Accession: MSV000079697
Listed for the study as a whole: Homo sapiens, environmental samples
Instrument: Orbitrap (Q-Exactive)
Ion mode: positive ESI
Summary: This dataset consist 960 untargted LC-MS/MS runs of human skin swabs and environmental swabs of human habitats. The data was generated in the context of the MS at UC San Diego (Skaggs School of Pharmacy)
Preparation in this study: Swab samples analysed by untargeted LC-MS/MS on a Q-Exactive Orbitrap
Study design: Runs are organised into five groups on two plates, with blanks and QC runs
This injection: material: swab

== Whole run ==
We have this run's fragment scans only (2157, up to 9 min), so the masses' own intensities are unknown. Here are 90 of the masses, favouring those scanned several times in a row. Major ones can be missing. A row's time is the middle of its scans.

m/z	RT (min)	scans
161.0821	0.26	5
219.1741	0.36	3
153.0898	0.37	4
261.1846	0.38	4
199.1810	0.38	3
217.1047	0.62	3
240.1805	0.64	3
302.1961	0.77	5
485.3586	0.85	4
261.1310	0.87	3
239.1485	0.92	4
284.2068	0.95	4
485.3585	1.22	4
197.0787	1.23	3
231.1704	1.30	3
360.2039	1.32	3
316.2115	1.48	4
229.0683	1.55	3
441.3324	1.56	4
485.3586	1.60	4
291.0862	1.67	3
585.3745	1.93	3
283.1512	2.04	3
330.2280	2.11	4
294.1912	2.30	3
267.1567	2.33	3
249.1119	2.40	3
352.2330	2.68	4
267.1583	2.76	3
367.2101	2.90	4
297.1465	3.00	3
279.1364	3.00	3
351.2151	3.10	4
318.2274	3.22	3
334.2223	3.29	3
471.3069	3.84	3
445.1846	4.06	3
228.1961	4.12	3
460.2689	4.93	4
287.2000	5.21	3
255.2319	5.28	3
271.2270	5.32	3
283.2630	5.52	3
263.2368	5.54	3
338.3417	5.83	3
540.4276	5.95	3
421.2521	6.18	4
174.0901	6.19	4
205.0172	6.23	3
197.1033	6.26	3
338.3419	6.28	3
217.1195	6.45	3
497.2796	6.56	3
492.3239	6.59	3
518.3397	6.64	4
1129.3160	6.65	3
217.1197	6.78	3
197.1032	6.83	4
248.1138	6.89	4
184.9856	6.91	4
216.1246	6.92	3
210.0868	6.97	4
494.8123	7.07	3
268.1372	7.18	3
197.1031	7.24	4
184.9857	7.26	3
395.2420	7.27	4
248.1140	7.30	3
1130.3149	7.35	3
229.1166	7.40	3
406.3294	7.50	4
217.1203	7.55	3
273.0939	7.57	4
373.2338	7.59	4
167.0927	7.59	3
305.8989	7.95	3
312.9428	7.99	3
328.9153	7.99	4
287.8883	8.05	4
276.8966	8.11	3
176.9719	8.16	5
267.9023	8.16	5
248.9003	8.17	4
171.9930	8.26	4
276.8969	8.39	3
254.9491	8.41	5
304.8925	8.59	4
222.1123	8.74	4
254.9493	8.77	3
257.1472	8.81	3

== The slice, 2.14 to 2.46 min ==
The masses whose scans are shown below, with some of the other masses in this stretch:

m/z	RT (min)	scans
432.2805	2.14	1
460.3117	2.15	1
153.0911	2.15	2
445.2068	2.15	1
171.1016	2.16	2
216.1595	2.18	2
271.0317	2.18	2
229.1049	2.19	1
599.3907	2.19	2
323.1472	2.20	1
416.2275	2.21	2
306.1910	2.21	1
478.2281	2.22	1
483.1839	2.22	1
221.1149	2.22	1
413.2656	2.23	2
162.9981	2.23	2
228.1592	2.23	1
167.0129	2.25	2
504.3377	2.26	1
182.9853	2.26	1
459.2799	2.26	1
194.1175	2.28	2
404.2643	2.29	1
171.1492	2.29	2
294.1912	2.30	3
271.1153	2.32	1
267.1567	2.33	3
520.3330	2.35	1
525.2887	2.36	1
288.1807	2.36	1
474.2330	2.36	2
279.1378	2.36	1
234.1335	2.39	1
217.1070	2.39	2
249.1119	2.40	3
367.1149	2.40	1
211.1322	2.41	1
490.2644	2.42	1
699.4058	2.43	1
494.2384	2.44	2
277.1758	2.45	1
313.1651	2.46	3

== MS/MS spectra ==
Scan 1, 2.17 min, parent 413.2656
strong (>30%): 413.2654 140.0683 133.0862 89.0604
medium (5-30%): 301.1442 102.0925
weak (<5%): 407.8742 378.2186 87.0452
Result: [M+Na]+ of C24H38O4; probably Dioctyl Phthalate, CCCCCCCCOC(=O)c1ccccc1C(=O)OCCCCCCCC or a near isomer. Estimated probability 0.70.
Structure candidates for C24H38O4 [M+Na]+, most likely first:
- 0.27 Dioctyl Phthalate, CCCCCCCCOC(=O)c1ccccc1C(=O)OCCCCCCCC
- 0.05 dioctyl benzene-1,4-dicarboxylate, CCCCCCCCOC(=O)c1ccc(C(=O)OCCCCCCCC)cc1
- 0.05 Bis(2-ethylhexyl) terephthalate, CCCCC(CC)COC(=O)c1ccc(C(=O)OCC(CC)CCCC)cc1
- 0.63 something else

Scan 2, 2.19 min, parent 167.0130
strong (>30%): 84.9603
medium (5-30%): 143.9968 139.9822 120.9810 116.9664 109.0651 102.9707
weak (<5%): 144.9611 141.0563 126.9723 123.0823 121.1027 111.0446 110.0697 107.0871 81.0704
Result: Likely calcium adduct ion: CaC5H7N2O2+. Estimated probability 0.54.

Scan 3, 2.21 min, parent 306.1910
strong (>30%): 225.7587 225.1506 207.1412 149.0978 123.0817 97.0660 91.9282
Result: Ion formula C14H28NO6+; adduct and structure open. This scan alone may not settle the call. Some main peaks are unassigned, so the spectrum may be mixed.

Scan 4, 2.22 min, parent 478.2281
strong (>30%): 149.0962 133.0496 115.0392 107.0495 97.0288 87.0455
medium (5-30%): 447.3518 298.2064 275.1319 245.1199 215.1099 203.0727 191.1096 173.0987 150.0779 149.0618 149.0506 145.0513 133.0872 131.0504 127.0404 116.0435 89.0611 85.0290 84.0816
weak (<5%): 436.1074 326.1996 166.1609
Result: Tentatively CC(CCc1ccc(O)cc1)OC1OC(COC2OCC(O)(CO)C2O)C(O)C(O)C1O or a related isomer (C21H32O11, [M+NH4]+). Estimated probability 0.62. Likely class: Fatty Acyls.

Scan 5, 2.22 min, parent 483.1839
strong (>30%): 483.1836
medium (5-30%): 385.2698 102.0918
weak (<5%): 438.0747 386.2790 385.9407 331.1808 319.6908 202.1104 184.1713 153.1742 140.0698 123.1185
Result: Elutes with scan 4, and the two masses fit one molecule, C21H32O11, as [M+NH4]+ there and [M+Na]+ here. That would make the ion C21H32NaO11+.

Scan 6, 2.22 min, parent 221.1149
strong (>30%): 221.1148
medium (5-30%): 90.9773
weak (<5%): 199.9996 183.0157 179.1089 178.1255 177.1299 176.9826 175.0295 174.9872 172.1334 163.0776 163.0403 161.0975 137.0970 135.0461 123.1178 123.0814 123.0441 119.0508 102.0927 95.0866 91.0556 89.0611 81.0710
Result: Tentative composition C11H18NaO3+. Another ion of the same compound would help confirm this.

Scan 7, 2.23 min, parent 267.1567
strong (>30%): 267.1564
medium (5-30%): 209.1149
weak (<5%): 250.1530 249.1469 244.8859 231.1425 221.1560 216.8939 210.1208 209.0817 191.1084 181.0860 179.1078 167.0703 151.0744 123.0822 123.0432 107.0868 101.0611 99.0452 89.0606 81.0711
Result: Precursor loses H2O to 249.1469. Tentative composition C13H24NaO4+. This spectrum alone may not be enough to confirm it. Estimated probability 0.62.

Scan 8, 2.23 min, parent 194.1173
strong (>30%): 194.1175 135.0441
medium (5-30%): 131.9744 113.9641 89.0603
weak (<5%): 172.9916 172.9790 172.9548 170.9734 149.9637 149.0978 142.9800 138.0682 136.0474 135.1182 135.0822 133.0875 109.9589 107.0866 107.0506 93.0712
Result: Precursor loses C3H9N to 135.0441. Ion formula C11H16NO2+; adduct and structure open. This scan alone may not settle the call. Estimated probability 0.97.

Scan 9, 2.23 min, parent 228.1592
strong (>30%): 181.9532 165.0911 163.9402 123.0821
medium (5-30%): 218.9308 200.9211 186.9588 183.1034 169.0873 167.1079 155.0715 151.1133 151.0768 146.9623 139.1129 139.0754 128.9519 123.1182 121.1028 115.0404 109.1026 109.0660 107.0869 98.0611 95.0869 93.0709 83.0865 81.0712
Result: Precursor loses C3H9N to 169.0873. Tentative composition C12H22NO3+. This scan alone may not settle the call.

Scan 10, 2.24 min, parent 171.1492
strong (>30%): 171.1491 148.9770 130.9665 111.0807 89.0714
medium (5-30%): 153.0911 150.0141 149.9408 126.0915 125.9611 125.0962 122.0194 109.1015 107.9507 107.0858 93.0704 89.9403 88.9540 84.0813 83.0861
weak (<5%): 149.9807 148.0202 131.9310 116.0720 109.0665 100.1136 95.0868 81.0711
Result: Precursor loses C2H7N to 126.0915. Tentative composition C9H19N2O+.

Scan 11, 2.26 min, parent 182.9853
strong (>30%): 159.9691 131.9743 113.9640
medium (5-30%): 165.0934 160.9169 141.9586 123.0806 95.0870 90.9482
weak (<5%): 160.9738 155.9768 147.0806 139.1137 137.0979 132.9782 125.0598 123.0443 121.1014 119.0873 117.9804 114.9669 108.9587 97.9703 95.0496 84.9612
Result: Likely iron adduct ion: FeC5H7N2O2+. This scan alone may not settle the call. Estimated probability 0.92.

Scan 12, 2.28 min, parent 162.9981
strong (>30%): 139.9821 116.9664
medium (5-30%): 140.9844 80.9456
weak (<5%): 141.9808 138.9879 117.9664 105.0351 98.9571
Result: Likely inorganic or metal-containing ion. Estimated probability 0.80.

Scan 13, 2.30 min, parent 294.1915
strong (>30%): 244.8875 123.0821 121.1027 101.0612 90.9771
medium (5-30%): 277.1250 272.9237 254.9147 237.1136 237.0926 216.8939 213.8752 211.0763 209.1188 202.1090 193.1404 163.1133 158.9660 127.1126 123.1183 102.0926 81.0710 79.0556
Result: Tentative composition C13H28NO6+. Another ion of the same compound would help confirm this. Some main peaks are unassigned, so the spectrum may be mixed.

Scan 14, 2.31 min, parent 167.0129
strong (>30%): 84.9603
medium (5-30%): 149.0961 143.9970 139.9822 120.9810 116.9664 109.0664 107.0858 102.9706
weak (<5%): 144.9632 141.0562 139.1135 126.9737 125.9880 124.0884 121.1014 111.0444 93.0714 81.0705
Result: Likely inorganic or metal-containing ion. Estimated probability 0.80.

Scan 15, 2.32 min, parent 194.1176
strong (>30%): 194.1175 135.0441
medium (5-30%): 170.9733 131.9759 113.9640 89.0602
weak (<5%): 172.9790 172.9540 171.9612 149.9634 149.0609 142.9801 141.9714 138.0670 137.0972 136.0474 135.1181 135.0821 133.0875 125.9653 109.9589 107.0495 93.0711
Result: Precursor loses C3H9N to 135.0441. Ion formula C11H16NO2+; adduct and structure open. This scan alone may not settle the call. Estimated probability 0.98.

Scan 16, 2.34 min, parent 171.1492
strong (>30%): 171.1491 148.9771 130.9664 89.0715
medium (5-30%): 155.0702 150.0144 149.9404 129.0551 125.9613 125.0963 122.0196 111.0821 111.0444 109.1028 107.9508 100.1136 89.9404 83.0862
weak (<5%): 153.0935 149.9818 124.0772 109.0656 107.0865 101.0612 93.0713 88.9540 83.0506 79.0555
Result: Tentative composition C9H19N2O+. Some main peaks are unassigned, so the spectrum may be mixed.

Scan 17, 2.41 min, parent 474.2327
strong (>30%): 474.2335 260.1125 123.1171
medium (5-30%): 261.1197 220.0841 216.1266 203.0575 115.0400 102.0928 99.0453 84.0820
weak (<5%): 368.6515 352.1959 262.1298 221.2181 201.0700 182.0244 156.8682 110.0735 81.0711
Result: Tentative composition C22H36NO10+. Estimated probability 0.70.

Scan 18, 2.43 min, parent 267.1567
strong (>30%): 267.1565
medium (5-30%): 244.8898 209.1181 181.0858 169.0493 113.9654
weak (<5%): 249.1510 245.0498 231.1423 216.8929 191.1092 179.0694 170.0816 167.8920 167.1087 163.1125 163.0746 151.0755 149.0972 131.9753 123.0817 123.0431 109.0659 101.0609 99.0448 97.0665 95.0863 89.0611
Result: Ion formula C13H24NaO4+; adduct and structure open. Another ion of the same compound would help confirm this.

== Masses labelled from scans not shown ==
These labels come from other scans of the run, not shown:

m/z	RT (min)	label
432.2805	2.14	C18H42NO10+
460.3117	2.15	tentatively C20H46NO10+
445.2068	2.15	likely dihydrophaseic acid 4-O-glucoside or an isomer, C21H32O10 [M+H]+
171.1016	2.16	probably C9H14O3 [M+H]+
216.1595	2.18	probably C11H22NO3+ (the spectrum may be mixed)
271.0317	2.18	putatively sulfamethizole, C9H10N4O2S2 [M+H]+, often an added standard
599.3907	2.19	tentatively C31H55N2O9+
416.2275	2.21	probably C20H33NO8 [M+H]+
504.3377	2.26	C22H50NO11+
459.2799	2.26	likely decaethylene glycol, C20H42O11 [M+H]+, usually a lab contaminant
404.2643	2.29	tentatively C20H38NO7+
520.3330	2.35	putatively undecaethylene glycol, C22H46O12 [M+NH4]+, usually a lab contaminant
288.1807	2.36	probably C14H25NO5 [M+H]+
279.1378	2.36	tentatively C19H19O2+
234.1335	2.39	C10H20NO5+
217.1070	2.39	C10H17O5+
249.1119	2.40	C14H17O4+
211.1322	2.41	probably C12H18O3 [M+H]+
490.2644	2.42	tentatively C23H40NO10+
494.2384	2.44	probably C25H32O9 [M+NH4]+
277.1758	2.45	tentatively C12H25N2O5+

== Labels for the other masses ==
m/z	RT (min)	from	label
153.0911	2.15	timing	probably [M+H-H2O]+ of the molecule that gives 171.1016 (C9H14O3)
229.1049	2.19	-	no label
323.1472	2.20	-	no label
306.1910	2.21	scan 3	probably C14H28NO6+ (the spectrum may be mixed)
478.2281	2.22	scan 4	tentatively CC(CCc1ccc(O)cc1)OC1OC(COC2OCC(O)(CO)C2O)C(O)C(O)C1O or an isomer, C21H32O11 [M+NH4]+
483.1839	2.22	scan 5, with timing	probably [M+Na]+ of the molecule that gives 478.2281 (C21H32O11)
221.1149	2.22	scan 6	tentatively C11H18NaO3+
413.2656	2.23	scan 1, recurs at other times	likely Dioctyl Phthalate or an isomer, C24H38O4 [M+Na]+, usually a lab contaminant (perhaps background, or a peak's tail)
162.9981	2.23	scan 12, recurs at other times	probably an inorganic or metal-containing ion (perhaps background, or a peak's tail)
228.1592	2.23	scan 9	tentatively C12H22NO3+
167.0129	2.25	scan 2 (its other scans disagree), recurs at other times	probably a calcium adduct ion (perhaps background, or a peak's tail)
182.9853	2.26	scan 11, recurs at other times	probably an iron adduct ion (perhaps background, or a peak's tail)
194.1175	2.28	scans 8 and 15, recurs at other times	probably C11H16NO2+ (perhaps background, or a peak's tail)
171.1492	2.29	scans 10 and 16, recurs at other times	tentatively C9H19N2O+ (perhaps background, or a peak's tail)
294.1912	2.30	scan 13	tentatively C13H28NO6+ (the spectrum may be mixed)
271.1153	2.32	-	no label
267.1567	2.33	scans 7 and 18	tentatively C13H24NaO4+
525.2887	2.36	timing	probably [M+Na]+ of the molecule that gives 520.3330 (putatively undecaethylene glycol), usually a lab contaminant
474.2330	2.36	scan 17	tentatively C22H36NO10+
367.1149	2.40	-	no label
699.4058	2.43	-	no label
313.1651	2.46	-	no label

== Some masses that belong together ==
- At 2.16 min, 2 masses probably come from one molecule, C9H14O3: 171.1016 [M+H]+ and 153.0911 [M+H-H2O]+.
- At 2.22 min, 2 masses probably come from one molecule, tentatively CC(CCc1ccc(O)cc1)OC1OC(COC2OCC(O)(CO)C2O)C(O)C(O)C1O or an isomer (C21H32O11): 478.2281 [M+NH4]+ and 483.1839 [M+Na]+.
- At 2.35 min, 2 masses probably come from one molecule, putatively undecaethylene glycol (C22H46O12), usually a lab contaminant: 520.3330 [M+NH4]+ and 525.2887 [M+Na]+.